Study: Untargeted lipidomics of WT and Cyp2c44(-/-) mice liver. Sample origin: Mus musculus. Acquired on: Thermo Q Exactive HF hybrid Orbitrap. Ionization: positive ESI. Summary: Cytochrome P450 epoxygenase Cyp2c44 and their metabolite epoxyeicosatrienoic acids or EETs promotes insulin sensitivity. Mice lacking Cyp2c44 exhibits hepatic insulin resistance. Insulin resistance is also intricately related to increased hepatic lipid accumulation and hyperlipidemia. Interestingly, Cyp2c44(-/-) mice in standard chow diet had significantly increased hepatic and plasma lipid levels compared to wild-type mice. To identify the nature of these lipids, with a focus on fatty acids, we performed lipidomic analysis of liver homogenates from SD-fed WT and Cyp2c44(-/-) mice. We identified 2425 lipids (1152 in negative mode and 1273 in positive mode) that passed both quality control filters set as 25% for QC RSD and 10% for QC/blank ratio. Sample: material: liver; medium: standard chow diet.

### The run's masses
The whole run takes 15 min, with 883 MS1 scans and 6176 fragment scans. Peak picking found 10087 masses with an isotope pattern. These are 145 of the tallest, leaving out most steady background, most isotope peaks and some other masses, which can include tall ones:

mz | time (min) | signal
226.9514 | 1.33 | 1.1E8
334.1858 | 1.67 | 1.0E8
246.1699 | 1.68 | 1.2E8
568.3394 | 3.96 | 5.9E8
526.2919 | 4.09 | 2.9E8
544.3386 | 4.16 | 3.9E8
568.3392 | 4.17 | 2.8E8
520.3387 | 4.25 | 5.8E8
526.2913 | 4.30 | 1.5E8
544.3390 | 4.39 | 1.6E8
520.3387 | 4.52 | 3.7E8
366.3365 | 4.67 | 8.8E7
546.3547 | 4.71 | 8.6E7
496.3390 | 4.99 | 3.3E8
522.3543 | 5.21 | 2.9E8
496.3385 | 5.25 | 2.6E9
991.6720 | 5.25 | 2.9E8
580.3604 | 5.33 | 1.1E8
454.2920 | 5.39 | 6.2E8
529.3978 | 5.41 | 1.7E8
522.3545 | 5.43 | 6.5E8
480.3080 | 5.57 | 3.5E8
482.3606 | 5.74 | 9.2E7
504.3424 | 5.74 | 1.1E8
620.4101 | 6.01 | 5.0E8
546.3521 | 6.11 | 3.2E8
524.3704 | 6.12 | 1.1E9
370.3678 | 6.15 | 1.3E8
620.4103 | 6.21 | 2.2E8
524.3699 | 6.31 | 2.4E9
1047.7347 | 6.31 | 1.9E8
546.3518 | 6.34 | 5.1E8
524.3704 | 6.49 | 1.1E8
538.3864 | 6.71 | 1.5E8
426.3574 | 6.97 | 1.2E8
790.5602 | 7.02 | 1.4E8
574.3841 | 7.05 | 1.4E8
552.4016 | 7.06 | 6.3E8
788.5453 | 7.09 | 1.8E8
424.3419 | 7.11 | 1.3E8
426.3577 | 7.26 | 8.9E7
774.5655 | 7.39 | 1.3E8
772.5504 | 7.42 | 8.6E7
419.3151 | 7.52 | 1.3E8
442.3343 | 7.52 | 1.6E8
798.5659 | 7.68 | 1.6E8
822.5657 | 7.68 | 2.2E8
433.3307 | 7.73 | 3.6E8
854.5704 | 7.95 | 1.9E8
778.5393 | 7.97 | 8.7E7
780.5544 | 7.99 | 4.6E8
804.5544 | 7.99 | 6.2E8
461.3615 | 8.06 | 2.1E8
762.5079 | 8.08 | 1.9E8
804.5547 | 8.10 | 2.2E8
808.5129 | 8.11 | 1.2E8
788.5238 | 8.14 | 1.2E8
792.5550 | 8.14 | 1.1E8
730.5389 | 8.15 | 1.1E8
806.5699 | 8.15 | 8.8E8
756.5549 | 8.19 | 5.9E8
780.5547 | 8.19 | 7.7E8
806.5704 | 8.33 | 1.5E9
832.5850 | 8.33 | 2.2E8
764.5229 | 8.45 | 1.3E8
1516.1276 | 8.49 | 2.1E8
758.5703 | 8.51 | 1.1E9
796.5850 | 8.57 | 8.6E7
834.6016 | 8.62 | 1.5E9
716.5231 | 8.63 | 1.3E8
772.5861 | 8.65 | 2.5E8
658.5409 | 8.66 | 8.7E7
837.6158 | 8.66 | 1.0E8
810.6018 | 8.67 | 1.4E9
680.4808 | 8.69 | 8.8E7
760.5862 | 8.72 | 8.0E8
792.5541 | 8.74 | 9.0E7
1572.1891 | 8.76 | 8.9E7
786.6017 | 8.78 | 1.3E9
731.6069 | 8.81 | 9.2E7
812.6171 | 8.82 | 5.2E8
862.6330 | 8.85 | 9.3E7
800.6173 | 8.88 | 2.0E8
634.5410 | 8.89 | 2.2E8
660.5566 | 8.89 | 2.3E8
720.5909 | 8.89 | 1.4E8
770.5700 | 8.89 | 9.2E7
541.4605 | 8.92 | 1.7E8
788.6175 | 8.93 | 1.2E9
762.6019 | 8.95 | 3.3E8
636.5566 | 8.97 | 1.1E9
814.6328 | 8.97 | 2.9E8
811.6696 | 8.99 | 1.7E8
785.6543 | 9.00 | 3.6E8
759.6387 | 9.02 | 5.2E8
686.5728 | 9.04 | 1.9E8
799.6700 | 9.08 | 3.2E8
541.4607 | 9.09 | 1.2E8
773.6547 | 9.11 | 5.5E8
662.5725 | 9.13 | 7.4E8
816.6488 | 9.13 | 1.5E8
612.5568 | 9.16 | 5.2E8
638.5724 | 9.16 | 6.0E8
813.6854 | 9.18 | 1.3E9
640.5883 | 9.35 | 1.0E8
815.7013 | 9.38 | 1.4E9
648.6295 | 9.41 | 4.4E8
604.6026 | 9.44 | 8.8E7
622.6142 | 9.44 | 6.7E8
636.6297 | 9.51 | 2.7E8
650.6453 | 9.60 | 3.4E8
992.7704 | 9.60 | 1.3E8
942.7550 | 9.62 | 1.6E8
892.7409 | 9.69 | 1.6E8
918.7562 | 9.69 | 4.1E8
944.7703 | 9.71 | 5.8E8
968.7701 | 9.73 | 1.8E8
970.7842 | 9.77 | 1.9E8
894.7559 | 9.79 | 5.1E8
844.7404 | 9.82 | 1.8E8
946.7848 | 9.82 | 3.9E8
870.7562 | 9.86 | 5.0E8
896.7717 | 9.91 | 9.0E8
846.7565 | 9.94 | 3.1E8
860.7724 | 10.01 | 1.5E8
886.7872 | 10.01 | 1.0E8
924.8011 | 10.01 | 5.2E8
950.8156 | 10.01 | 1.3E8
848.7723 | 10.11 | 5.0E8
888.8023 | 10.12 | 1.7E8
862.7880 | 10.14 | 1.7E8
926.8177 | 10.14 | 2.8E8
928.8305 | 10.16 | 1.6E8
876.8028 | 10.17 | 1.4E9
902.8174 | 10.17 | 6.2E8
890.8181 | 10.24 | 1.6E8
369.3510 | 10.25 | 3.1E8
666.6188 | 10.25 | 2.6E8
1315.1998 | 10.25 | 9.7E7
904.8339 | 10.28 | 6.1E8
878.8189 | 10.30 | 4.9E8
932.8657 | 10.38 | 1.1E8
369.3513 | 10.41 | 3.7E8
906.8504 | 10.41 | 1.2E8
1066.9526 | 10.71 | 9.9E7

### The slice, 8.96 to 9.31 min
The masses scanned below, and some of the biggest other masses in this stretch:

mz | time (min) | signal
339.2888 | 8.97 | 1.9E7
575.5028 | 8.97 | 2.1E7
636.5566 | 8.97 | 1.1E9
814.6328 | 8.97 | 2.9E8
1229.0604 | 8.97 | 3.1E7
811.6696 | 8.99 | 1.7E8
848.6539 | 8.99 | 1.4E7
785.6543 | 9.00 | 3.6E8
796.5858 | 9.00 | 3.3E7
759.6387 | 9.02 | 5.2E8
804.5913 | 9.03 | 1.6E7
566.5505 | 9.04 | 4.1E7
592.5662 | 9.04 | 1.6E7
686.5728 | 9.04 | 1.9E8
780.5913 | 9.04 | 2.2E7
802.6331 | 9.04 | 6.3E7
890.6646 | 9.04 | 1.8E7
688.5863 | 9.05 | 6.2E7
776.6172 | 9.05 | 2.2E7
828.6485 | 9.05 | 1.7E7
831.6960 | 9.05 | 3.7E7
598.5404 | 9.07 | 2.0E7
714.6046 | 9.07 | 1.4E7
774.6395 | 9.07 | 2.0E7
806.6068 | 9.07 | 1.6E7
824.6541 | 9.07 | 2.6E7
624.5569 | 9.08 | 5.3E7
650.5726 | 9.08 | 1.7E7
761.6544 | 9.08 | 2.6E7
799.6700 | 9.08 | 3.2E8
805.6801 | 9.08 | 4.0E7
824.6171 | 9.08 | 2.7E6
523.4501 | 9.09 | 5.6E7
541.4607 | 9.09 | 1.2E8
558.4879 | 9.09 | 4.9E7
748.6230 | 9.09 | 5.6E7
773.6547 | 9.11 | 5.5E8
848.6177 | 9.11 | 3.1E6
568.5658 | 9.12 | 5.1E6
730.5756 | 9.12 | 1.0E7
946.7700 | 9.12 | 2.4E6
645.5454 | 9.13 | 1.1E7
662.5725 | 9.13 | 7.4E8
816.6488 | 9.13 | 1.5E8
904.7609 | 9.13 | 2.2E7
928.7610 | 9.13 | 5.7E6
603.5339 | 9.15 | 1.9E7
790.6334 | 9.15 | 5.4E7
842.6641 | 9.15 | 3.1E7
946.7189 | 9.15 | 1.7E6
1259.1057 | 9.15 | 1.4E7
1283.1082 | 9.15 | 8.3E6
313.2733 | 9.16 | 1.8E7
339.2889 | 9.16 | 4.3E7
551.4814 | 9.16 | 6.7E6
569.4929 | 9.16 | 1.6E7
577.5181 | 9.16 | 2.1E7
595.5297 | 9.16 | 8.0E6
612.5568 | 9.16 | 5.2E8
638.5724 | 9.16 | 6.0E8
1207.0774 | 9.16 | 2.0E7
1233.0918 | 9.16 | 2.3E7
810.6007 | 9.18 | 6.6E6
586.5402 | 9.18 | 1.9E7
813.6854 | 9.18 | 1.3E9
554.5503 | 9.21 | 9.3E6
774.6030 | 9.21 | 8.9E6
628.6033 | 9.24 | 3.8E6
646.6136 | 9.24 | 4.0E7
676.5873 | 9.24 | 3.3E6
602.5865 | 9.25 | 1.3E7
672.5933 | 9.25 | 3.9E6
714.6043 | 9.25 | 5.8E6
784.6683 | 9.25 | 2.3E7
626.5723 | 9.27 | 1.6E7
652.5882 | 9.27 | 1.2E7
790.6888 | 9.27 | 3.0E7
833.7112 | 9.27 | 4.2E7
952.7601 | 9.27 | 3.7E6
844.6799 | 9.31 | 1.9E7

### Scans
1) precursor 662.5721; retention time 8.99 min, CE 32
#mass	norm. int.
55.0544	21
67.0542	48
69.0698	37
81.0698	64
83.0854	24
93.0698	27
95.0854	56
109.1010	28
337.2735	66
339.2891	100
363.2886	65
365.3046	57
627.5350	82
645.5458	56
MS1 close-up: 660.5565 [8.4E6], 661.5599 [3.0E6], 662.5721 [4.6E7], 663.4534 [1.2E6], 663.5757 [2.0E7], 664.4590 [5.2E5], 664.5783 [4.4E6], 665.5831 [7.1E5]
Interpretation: Level 3: DG 38:4 | C41H72O5 | [M+NH4]+.
Fragment ions: 645.5458 = C41H73O5+ loss of NH3; 627.5350 = C41H71O4+ loss of H2O + NH3; 365.3046 = C23H41O3+; 363.2886 = C23H39O3+; 339.2891 = C21H39O3+; 337.2735 = C21H37O3+; 109.1010 = C8H13+; 95.0854 = C7H11+; 93.0698 = C7H9+; 83.0854 = C6H11+; 81.0698 = C6H9+; 69.0698 = C5H9+; 67.0542 = C5H7+; 55.0544 = C4H7+

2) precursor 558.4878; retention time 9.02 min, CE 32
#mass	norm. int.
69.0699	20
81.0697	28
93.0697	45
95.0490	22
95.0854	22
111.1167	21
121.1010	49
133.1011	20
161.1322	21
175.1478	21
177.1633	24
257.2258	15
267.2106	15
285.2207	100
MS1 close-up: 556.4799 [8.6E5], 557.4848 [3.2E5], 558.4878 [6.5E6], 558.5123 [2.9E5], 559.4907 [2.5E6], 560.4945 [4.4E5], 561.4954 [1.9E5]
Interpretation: Ion C36H64NO3+, likely [M+NH4]+ of C36H60O3; structure open.
Fragment ions: 285.2207 = C20H29O+; 267.2106 = C20H27+; 257.2258 = C19H29+; 177.1633 = C13H21+; 175.1478 = C13H19+; 161.1322 = C12H17+; 133.1011 = C10H13+; 111.1167 = C8H15+; 95.0854 = C7H11+; 95.0490 = C6H7O+; 93.0697 = C7H9+; 81.0697 = C6H9+; 69.0699 = C5H9+

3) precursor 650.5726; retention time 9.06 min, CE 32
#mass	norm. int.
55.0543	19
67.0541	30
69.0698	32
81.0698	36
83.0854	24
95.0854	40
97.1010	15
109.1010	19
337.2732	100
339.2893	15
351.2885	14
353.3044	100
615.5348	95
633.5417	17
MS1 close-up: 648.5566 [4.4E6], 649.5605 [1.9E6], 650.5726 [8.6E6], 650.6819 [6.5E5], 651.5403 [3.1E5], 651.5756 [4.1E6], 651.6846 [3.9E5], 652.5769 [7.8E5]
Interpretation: [M+NH4]+ of DG 18:2_19:1, C40H72O5 (rule-based lipid annotation). Double-bond positions are not determined.
Fragment ions: 633.5417 = C40H73O5+ loss of NH3; 615.5348 = C40H71O4+ loss of H2O + NH3; 353.3044 = C22H41O3+; 351.2885 = C22H39O3+; 339.2893 = C21H39O3+; 337.2732 = C21H37O3+; 109.1010 = C8H13+; 97.1010 = C7H13+; 95.0854 = C7H11+; 83.0854 = C6H11+; 81.0698 = C6H9+; 69.0698 = C5H9+; 67.0541 = C5H7+; 55.0543 = C4H7+

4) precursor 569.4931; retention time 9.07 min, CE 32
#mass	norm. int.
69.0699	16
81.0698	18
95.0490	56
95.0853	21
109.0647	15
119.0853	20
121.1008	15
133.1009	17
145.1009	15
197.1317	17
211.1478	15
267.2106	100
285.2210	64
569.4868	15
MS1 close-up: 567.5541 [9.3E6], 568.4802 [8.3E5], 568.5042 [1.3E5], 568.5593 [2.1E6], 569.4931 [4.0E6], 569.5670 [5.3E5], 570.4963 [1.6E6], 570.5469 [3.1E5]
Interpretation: Tentative composition C38H65O3+.
Fragment ions: 569.4868 = C38H65O3+ precursor; 285.2210 = C20H29O+; 267.2106 = C20H27+; 211.1478 = C16H19+; 197.1317 = C15H17+; 145.1009 = C11H13+; 133.1009 = C10H13+; 119.0853 = C9H11+; 109.0647 = C7H9O+; 95.0853 = C7H11+; 95.0490 = C6H7O+; 81.0698 = C6H9+; 69.0699 = C5H9+

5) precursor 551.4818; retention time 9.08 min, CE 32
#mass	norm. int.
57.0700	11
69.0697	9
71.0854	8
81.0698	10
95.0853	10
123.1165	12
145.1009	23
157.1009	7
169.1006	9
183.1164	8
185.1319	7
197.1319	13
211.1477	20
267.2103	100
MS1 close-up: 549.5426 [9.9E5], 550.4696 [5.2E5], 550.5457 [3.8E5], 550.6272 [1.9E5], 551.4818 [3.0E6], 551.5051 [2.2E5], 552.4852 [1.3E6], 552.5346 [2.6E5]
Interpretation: Tentative composition C38H63O2+.
Fragment ions: 267.2103 = C20H27+; 211.1477 = C16H19+; 197.1319 = C15H17+; 185.1319 = C14H17+; 183.1164 = C14H15+; 169.1006 = C13H13+; 157.1009 = C12H13+; 145.1009 = C11H13+; 95.0853 = C7H11+; 81.0698 = C6H9+; 71.0854 = C5H11+; 69.0697 = C5H9+; 57.0700 = C4H9+
Possible structures for C38H62O2 [M+H]+ (probability): CCCCCCCCCCCCCCCCCC(=O)OCC=C(C)C=CC=C(C)C=CC1=C(C)C=CCC1(C)C (in silico): 0.18; not listed: 0.82

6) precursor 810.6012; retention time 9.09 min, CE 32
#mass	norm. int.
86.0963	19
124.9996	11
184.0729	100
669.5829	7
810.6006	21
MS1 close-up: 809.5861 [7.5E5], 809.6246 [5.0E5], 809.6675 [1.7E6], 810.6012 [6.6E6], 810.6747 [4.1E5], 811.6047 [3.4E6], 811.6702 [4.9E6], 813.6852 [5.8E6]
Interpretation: Ion formula C46H85NO8P+; adduct and structure open.
Fragment ions: 810.6006 = C46H85NO8P+ precursor; 669.5829 = C44H77O4+; 184.0729 = C5H15NO4P+; 124.9996 = C2H6O4P+; 86.0963 = C5H12N+

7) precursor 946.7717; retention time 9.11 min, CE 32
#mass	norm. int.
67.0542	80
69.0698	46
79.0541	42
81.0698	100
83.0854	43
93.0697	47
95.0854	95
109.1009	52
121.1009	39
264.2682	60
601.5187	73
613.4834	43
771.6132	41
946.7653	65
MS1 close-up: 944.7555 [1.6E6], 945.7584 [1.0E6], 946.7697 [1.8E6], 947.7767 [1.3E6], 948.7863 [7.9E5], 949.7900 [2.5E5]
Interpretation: Tentative composition C57H104NO9+. This ion alone may not settle the call.
Fragment ions: 946.7653 = C57H104NO9+ precursor; 771.6132 = C48H83O7+; 613.4834 = C39H65O5+; 601.5187 = C39H69O4+; 264.2682 = C18H34N+; 109.1009 = C8H13+; 95.0854 = C7H11+; 93.0697 = C7H9+; 83.0854 = C6H11+; 81.0698 = C6H9+; 79.0541 = C6H7+; 69.0698 = C5H9+; 67.0542 = C5H7+

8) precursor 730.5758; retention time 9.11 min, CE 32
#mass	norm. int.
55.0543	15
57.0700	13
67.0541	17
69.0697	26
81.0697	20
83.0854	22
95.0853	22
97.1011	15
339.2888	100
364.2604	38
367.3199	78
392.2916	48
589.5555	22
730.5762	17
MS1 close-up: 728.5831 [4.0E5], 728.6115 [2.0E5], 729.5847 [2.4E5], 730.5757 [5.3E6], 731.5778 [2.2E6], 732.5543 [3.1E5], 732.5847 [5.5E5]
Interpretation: Ion formula C41H81NO7P+; adduct and structure open. Likely class: Glycerophospholipids.
Fragment ions: 730.5762 = C41H81NO7P+ precursor; 589.5555 = C39H73O3+; 367.3199 = C23H43O3+; 339.2888 = C21H39O3+; 97.1011 = C7H13+; 95.0853 = C7H11+; 83.0854 = C6H11+; 81.0697 = C6H9+; 69.0697 = C5H9+; 67.0541 = C5H7+; 57.0700 = C4H9+; 55.0543 = C4H7+

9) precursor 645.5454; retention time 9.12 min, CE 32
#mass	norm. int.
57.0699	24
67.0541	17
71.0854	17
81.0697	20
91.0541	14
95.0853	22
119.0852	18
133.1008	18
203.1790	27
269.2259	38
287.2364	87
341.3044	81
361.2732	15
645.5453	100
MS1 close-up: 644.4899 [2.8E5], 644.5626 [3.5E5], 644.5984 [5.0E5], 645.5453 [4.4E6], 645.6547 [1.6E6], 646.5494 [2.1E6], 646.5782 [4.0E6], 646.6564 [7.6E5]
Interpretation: Comes out with scan 1, and the two masses fit one molecule, C41H72O5, as [M+NH4]+ there and [M+H]+ here. So this ion is probably C41H73O5+.
Fragment ions: 645.5453 = C41H73O5+ precursor; 361.2732 = C23H37O3+; 341.3044 = C21H41O3+; 287.2364 = C20H31O+; 269.2259 = C20H29+; 203.1790 = C15H23+; 133.1008 = C10H13+; 119.0852 = C9H11+; 95.0853 = C7H11+; 91.0541 = C7H7+; 81.0697 = C6H9+; 71.0854 = C5H11+; 67.0541 = C5H7+; 57.0699 = C4H9+

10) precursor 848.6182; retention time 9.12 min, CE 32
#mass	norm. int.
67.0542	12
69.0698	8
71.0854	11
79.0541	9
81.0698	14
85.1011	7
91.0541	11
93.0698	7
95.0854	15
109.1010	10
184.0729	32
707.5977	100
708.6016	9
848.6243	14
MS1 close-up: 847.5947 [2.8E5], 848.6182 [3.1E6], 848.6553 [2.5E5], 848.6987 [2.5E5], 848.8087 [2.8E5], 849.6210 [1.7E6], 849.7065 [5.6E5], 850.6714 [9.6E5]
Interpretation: Ion formula C49H87NO8P+; adduct and structure open.
Fragment ions: 848.6243 = C49H87NO8P+ precursor; 707.5977 = C47H79O4+; 184.0729 = C5H15NO4P+; 109.1010 = C8H13+; 95.0854 = C7H11+; 93.0698 = C7H9+; 91.0541 = C7H7+; 85.1011 = C6H13+; 81.0698 = C6H9+; 79.0541 = C6H7+; 71.0854 = C5H11+; 69.0698 = C5H9+; 67.0542 = C5H7+

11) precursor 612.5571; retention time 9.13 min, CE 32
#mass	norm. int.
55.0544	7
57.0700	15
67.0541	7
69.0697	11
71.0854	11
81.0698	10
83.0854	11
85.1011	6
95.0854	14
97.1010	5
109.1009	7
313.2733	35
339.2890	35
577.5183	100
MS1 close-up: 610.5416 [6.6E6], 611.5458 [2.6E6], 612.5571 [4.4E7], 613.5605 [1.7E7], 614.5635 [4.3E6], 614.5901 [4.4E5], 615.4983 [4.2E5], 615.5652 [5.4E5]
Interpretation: diacylglycerol; DG 16:0_18:1; C37H70O5; [M+NH4]+.
Fragment ions: 577.5183 = C37H69O4+ loss of H2O + NH3; 339.2890 = C21H39O3+; 313.2733 = C19H37O3+; 109.1009 = C8H13+; 97.1010 = C7H13+; 95.0854 = C7H11+; 85.1011 = C6H13+; 83.0854 = C6H11+; 81.0698 = C6H9+; 71.0854 = C5H11+; 69.0697 = C5H9+; 67.0541 = C5H7+; 57.0700 = C4H9+; 55.0544 = C4H7+

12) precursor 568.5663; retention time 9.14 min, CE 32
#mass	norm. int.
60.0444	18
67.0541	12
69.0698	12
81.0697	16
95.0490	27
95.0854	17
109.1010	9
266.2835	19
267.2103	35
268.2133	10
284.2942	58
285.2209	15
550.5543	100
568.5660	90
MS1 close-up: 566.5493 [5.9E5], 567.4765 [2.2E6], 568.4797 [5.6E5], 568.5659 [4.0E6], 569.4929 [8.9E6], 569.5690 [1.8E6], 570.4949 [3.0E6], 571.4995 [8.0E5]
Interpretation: Likely the lipid Cer 36:0;O2 (C36H73NO3, [M+H]+).
Fragment ions: 568.5660 = C36H74NO3+ precursor; 550.5543 = C36H72NO2+ loss of H2O; 284.2942 = C18H38NO+; 266.2835 = C18H36N+; 109.1010 = C8H13+; 95.0854 = C7H11+; 95.0490 = C6H7O+; 81.0697 = C6H9+; 69.0698 = C5H9+; 67.0541 = C5H7+; 60.0444 = C2H6NO+

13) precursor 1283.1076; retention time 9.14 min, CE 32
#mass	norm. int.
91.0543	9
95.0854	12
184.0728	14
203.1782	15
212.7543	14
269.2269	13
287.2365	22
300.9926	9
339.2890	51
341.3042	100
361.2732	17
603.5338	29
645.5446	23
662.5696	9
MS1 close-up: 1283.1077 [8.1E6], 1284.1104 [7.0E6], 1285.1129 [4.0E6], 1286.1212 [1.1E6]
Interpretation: Tentative composition C80H148NO10+.
Fragment ions: 361.2732 = C23H37O3+; 341.3042 = C21H41O3+; 339.2890 = C21H39O3+; 287.2365 = C20H31O+; 269.2269 = C20H29+; 203.1782 = C15H23+; 95.0854 = C7H11+; 91.0543 = C7H7+

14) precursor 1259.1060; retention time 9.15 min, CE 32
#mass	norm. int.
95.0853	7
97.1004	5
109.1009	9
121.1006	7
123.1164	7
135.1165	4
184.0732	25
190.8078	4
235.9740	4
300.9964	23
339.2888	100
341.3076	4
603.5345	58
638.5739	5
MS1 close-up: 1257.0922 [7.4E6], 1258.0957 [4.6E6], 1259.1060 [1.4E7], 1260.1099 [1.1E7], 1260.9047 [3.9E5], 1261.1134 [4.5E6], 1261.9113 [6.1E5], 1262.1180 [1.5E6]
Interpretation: Tentative composition C78H148NO10+.
Fragment ions: 339.2888 = C21H39O3+; 135.1165 = C10H15+; 109.1009 = C8H13+; 97.1004 = C7H13+; 95.0853 = C7H11+

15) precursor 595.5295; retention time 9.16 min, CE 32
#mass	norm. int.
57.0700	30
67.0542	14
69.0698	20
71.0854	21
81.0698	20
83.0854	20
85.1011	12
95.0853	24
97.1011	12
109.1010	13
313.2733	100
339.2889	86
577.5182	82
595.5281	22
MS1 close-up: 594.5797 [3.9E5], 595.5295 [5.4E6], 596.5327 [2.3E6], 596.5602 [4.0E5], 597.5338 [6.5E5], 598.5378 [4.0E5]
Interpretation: Appears at about the same time as scan 11, and the two masses fit one molecule, C37H70O5, as [M+NH4]+ there and [M+H]+ here. That would make the ion C37H71O5+.
Fragment ions: 595.5281 = C37H71O5+ precursor; 577.5182 = C37H69O4+ loss of H2O; 339.2889 = C21H39O3+; 313.2733 = C19H37O3+; 109.1010 = C8H13+; 97.1011 = C7H13+; 95.0853 = C7H11+; 85.1011 = C6H13+; 83.0854 = C6H11+; 81.0698 = C6H9+; 71.0854 = C5H11+; 69.0698 = C5H9+; 67.0542 = C5H7+; 57.0700 = C4H9+

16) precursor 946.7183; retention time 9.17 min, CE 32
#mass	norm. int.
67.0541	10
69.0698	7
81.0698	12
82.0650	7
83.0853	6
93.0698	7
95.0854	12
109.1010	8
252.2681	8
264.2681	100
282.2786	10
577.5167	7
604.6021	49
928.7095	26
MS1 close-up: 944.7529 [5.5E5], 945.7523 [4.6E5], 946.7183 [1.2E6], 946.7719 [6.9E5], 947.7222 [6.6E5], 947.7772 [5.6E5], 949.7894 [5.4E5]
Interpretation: Ion C52H100NO13+, likely [M+H]+ of C52H99NO13; structure open.
Fragment ions: 928.7095 = C52H98NO12+ loss of H2O; 604.6021 = C40H78NO2+; 577.5167 = C37H69O4+; 282.2786 = C18H36NO+; 264.2681 = C18H34N+; 252.2681 = C17H34N+; 109.1010 = C8H13+; 95.0854 = C7H11+; 93.0698 = C7H9+; 83.0853 = C6H11+; 82.0650 = C5H8N+; 81.0698 = C6H9+; 69.0698 = C5H9+; 67.0541 = C5H7+

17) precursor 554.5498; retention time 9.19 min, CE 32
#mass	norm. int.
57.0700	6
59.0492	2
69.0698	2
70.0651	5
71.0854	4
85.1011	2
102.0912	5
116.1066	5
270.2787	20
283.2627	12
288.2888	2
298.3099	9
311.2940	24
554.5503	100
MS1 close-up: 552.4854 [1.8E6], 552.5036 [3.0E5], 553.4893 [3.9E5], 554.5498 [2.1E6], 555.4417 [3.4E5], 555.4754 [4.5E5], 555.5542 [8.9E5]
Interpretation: Ion formula C35H72NO3+; adduct and structure open.
Fragment ions: 554.5503 = C35H72NO3+ precursor; 311.2940 = C20H39O2+; 298.3099 = C19H40NO+; 288.2888 = C17H38NO2+; 283.2627 = C18H35O2+; 270.2787 = C17H36NO+; 85.1011 = C6H13+; 71.0854 = C5H11+; 69.0698 = C5H9+; 59.0492 = C3H7O+; 57.0700 = C4H9+

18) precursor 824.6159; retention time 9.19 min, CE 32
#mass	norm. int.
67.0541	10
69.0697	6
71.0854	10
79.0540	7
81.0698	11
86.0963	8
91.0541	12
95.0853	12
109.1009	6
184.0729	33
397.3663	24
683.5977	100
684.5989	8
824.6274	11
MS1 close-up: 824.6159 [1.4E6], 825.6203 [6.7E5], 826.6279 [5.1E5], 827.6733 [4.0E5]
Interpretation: Ion formula C47H87NO8P+; adduct and structure open.
Fragment ions: 683.5977 = C45H79O4+; 397.3663 = C25H49O3+; 184.0729 = C5H15NO4P+; 109.1009 = C8H13+; 95.0853 = C7H11+; 91.0541 = C7H7+; 86.0963 = C5H12N+; 81.0698 = C6H9+; 79.0540 = C6H7+; 71.0854 = C5H11+; 69.0697 = C5H9+; 67.0541 = C5H7+

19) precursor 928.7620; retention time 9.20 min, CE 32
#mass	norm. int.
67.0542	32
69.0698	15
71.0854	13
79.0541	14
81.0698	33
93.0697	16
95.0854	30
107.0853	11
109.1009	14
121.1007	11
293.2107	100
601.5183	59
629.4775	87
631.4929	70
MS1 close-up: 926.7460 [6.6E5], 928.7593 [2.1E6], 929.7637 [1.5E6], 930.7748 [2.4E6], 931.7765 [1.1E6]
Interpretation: Tentative composition C57H102NO8+.
Fragment ions: 631.4929 = C39H67O6+; 629.4775 = C39H65O6+; 601.5183 = C39H69O4+; 293.2107 = C18H29O3+; 109.1009 = C8H13+; 107.0853 = C8H11+; 95.0854 = C7H11+; 93.0697 = C7H9+; 81.0698 = C6H9+; 79.0541 = C6H7+; 71.0854 = C5H11+; 69.0698 = C5H9+; 67.0542 = C5H7+

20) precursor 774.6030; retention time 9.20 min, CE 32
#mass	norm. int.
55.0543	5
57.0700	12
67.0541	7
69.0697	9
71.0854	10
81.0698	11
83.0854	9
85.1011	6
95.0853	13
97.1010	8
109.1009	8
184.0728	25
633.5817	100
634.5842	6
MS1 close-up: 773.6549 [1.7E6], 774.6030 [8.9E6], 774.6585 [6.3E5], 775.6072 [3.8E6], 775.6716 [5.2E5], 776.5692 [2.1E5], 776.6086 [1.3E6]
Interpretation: Ion formula C43H85NO8P+; adduct and structure open.
Fragment ions: 633.5817 = C41H77O4+; 184.0728 = C5H15NO4P+; 109.1009 = C8H13+; 97.1010 = C7H13+; 95.0853 = C7H11+; 85.1011 = C6H13+; 83.0854 = C6H11+; 81.0698 = C6H9+; 71.0854 = C5H11+; 69.0697 = C5H9+; 67.0541 = C5H7+; 57.0700 = C4H9+; 55.0543 = C4H7+

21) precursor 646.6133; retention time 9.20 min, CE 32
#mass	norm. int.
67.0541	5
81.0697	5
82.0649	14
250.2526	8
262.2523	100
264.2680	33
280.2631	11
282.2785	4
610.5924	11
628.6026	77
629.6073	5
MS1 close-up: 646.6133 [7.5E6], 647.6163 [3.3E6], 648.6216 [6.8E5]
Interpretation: Level 3: Cer 42:3;O2 | C42H79NO3 | [M+H]+.
Fragment ions: 628.6026 = C42H78NO2+ loss of H2O; 610.5924 = C42H76NO+ loss of 2 H2O; 282.2785 = C18H36NO+; 280.2631 = C18H34NO+; 264.2680 = C18H34N+; 262.2523 = C18H32N+; 250.2526 = C17H32N+; 82.0649 = C5H8N+; 81.0697 = C6H9+; 67.0541 = C5H7+

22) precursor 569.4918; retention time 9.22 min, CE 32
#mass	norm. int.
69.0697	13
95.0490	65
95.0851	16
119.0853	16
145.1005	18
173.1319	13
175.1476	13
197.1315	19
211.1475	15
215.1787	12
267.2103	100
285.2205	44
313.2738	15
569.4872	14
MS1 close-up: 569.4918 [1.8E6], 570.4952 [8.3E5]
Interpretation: Tentative composition C38H65O3+.
Fragment ions: 569.4872 = C38H65O3+ precursor; 313.2738 = C19H37O3+; 285.2205 = C20H29O+; 267.2103 = C20H27+; 215.1787 = C16H23+; 211.1475 = C16H19+; 197.1315 = C15H17+; 175.1476 = C13H19+; 173.1319 = C13H17+; 145.1005 = C11H13+; 119.0853 = C9H11+; 95.0851 = C7H11+; 95.0490 = C6H7O+; 69.0697 = C5H9+

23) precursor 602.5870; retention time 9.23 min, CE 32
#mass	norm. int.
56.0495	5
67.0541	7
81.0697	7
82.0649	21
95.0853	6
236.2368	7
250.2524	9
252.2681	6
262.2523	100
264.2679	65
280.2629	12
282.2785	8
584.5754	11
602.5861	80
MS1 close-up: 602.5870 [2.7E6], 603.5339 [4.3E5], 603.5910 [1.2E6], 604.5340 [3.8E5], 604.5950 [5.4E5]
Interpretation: Ion formula C40H76NO2+; adduct and structure open.
Fragment ions: 602.5861 = C40H76NO2+ precursor; 584.5754 = C40H74NO+ loss of H2O; 282.2785 = C18H36NO+; 280.2629 = C18H34NO+; 264.2679 = C18H34N+; 262.2523 = C18H32N+; 252.2681 = C17H34N+; 250.2524 = C17H32N+; 236.2368 = C16H30N+; 95.0853 = C7H11+; 82.0649 = C5H8N+; 81.0697 = C6H9+; 67.0541 = C5H7+; 56.0495 = C3H6N+

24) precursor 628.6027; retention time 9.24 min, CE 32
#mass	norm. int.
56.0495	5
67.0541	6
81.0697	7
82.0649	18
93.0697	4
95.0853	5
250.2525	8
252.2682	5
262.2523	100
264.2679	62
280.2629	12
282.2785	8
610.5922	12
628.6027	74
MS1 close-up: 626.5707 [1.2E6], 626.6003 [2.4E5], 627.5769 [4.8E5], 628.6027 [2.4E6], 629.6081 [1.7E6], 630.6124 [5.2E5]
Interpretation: Elutes with scan 21, and together they fit one molecule, C42H79NO3, as [M+H]+ there and [M+H-H2O]+ here. The ion is then C42H78NO2+.
Fragment ions: 628.6027 = C42H78NO2+ precursor; 610.5922 = C42H76NO+ loss of H2O; 282.2785 = C18H36NO+; 280.2629 = C18H34NO+; 264.2679 = C18H34N+; 262.2523 = C18H32N+; 252.2682 = C17H34N+; 250.2525 = C17H32N+; 95.0853 = C7H11+; 93.0697 = C7H9+; 82.0649 = C5H8N+; 81.0697 = C6H9+; 67.0541 = C5H7+; 56.0495 = C3H6N+

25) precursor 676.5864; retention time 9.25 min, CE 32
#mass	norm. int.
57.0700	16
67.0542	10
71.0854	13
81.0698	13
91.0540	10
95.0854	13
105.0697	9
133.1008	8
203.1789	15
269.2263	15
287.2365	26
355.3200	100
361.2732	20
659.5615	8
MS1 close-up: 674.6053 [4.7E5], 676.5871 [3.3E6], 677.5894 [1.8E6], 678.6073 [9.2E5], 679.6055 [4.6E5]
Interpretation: Level 3: DG 19:0_20:4 | C42H74O5 | [M+NH4]+.
Fragment ions: 659.5615 = C42H75O5+ loss of NH3; 361.2732 = C23H37O3+; 355.3200 = C22H43O3+; 287.2365 = C20H31O+; 269.2263 = C20H29+; 203.1789 = C15H23+; 133.1008 = C10H13+; 105.0697 = C8H9+; 95.0854 = C7H11+; 91.0540 = C7H7+; 81.0698 = C6H9+; 71.0854 = C5H11+; 67.0542 = C5H7+; 57.0700 = C4H9+

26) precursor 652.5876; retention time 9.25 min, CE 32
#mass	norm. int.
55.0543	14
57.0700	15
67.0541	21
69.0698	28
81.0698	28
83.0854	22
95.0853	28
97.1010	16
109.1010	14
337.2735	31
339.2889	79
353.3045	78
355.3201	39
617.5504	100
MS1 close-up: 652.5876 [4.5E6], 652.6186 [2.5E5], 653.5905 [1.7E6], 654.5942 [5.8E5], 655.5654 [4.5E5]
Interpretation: Level 3: DG 37:2 | C40H74O5 | [M+NH4]+.
Fragment ions: 617.5504 = C40H73O4+ loss of H2O + NH3; 355.3201 = C22H43O3+; 353.3045 = C22H41O3+; 339.2889 = C21H39O3+; 337.2735 = C21H37O3+; 109.1010 = C8H13+; 97.1010 = C7H13+; 95.0853 = C7H11+; 83.0854 = C6H11+; 81.0698 = C6H9+; 69.0698 = C5H9+; 67.0541 = C5H7+; 57.0700 = C4H9+; 55.0543 = C4H7+

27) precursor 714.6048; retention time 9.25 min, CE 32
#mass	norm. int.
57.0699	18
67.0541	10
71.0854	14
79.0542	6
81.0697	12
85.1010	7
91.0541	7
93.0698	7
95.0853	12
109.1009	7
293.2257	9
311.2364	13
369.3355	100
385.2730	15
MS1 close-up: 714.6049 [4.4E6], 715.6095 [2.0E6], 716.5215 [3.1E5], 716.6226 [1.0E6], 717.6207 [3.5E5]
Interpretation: diacylglycerol; DG 20:0_22:6; C45H76O5; [M+NH4]+.
Fragment ions: 385.2730 = C25H37O3+; 369.3355 = C23H45O3+; 311.2364 = C22H31O+; 293.2257 = C22H29+; 109.1009 = C8H13+; 95.0853 = C7H11+; 93.0698 = C7H9+; 91.0541 = C7H7+; 85.1010 = C6H13+; 81.0697 = C6H9+; 79.0542 = C6H7+; 71.0854 = C5H11+; 67.0541 = C5H7+; 57.0699 = C4H9+

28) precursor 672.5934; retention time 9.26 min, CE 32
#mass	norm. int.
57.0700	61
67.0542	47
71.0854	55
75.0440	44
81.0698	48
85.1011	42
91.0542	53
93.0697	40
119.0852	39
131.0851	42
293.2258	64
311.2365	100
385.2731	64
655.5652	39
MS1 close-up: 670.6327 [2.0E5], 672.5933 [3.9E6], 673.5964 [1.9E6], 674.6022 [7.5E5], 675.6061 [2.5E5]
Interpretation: Tentative composition C43H78NO4+.
Fragment ions: 655.5652 = C43H75O4+ loss of NH3; 311.2365 = C22H31O+; 293.2258 = C22H29+; 131.0851 = C10H11+; 119.0852 = C9H11+; 93.0697 = C7H9+; 91.0542 = C7H7+; 85.1011 = C6H13+; 81.0698 = C6H9+; 75.0440 = C3H7O2+; 71.0854 = C5H11+; 67.0542 = C5H7+; 57.0700 = C4H9+

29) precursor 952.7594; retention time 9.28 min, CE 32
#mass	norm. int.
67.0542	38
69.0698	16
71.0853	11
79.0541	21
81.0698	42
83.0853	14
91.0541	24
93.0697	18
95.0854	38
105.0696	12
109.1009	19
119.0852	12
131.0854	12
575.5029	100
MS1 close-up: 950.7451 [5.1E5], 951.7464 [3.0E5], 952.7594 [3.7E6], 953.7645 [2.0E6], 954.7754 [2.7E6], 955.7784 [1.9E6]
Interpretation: Tentative composition C57H103NNaO8+. This ion alone may not settle the call.
Fragment ions: 131.0854 = C10H11+; 119.0852 = C9H11+; 109.1009 = C8H13+; 105.0696 = C8H9+; 95.0854 = C7H11+; 93.0697 = C7H9+; 91.0541 = C7H7+; 83.0853 = C6H11+; 81.0698 = C6H9+; 79.0541 = C6H7+; 71.0853 = C5H11+; 69.0698 = C5H9+; 67.0542 = C5H7+

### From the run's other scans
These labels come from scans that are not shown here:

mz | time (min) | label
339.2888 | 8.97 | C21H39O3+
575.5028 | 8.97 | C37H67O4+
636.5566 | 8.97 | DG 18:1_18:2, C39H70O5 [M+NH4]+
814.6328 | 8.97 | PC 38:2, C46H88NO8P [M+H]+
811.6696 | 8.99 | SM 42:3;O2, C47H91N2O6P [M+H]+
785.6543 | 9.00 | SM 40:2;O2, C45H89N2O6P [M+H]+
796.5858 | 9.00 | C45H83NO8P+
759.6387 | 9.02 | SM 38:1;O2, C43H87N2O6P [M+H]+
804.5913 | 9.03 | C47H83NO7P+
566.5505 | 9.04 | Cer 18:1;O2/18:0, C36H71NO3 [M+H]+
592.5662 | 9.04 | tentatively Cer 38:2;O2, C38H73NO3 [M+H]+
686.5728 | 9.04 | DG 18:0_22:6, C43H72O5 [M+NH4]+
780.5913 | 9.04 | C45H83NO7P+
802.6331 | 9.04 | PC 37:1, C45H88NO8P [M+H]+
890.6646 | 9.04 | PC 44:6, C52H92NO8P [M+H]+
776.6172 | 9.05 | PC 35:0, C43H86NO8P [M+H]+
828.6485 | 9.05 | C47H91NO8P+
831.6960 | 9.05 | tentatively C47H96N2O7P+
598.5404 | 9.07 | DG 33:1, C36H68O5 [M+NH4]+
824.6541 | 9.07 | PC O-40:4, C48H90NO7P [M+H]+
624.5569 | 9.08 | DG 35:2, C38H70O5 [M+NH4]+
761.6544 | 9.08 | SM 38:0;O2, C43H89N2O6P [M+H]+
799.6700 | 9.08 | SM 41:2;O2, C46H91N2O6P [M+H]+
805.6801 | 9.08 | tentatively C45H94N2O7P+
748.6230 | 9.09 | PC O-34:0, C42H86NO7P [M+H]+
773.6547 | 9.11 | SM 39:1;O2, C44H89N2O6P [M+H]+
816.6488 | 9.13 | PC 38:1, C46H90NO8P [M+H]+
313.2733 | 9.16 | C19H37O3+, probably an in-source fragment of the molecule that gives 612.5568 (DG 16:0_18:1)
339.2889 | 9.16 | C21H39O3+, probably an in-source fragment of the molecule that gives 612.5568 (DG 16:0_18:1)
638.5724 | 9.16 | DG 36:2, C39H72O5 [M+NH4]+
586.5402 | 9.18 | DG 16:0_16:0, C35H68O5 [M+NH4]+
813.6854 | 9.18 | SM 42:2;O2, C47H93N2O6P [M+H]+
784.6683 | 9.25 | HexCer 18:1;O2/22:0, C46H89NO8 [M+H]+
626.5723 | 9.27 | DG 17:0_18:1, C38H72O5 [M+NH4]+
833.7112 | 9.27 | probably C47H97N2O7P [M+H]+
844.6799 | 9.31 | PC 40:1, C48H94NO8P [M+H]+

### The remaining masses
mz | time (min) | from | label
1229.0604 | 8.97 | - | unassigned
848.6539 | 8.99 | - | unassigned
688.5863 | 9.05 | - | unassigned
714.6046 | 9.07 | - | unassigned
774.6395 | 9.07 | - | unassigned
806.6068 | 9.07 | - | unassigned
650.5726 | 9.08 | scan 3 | DG 18:2_19:1, C40H72O5 [M+NH4]+
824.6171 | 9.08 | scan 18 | C47H87NO8P+
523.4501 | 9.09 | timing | probably [M+H-H2O]+ of the molecule that gives 558.4879 (C36H60O3)
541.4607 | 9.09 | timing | probably [M+H]+ of the molecule that gives 558.4879 (C36H60O3)
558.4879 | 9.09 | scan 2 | probably C36H60O3 [M+NH4]+
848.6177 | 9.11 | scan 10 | C49H87NO8P+
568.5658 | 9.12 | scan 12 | likely Cer 36:0;O2, C36H73NO3 [M+H]+
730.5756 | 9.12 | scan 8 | C41H81NO7P+
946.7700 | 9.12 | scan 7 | tentatively C57H104NO9+
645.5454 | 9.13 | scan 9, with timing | probably [M+H]+ of the molecule that gives 662.5725 (DG 38:4)
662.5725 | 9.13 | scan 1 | DG 38:4, C41H72O5 [M+NH4]+
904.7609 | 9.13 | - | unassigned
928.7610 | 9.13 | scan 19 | tentatively C57H102NO8+
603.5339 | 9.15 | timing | probably [M+H-H2O]+ of the molecule that gives 638.5724 (DG 36:2)
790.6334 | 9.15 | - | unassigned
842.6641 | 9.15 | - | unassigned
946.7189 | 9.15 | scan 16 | probably C52H99NO13 [M+H]+
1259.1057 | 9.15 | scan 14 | tentatively C78H148NO10+
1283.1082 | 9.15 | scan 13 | tentatively C80H148NO10+
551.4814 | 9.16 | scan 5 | tentatively C38H63O2+
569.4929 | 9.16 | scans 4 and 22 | tentatively C38H65O3+
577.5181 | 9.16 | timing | probably [M+H-H2O]+ of the molecule that gives 612.5568 (DG 16:0_18:1)
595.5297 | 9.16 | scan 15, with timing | probably [M+H]+ of the molecule that gives 612.5568 (DG 16:0_18:1)
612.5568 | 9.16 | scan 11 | DG 16:0_18:1, C37H70O5 [M+NH4]+
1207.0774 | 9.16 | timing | probably [2M+NH4]+ of the molecule that gives 612.5568 (DG 16:0_18:1)
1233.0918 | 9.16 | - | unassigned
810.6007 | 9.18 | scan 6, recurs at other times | C46H85NO8P+ (perhaps background, or a peak's tail)
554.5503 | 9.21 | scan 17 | C35H72NO3+
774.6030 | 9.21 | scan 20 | C43H85NO8P+
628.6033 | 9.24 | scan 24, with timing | probably [M+H-H2O]+ of the molecule that gives 646.6136 (Cer 42:3;O2)
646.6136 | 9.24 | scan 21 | Cer 42:3;O2, C42H79NO3 [M+H]+
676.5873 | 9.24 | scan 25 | DG 19:0_20:4, C42H74O5 [M+NH4]+
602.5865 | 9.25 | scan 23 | C40H76NO2+
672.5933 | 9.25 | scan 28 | tentatively C43H78NO4+
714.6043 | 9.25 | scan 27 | DG 20:0_22:6, C45H76O5 [M+NH4]+
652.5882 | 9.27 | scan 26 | DG 37:2, C40H74O5 [M+NH4]+
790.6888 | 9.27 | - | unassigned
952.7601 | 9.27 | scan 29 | tentatively C57H103NNaO8+

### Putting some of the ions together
- At 9.09 min, 3 masses probably come from one molecule, C36H60O3: 558.4879 [M+NH4]+, 541.4607 [M+H]+ and 523.4501 [M+H-H2O]+.
- At 9.13 min, 2 masses probably come from one molecule, DG 38:4 (C41H72O5): 662.5725 [M+NH4]+ and 645.5454 [M+H]+.
- At 9.16 min, 6 masses probably come from one molecule, DG 16:0_18:1 (C37H70O5): 612.5568 [M+NH4]+, 595.5297 [M+H]+, 577.5181 [M+H-H2O]+, 1207.0774 [2M+NH4]+, 313.2733 fragment and 339.2889 fragment.
- At 9.16 min, 2 masses probably come from one molecule, DG 36:2 (C39H72O5): 638.5724 [M+NH4]+ and 603.5339 [M+H-H2O]+.
- At 9.24 min, 2 masses probably come from one molecule, Cer 42:3;O2 (C42H79NO3): 646.6136 [M+H]+ and 628.6033 [M+H-H2O]+.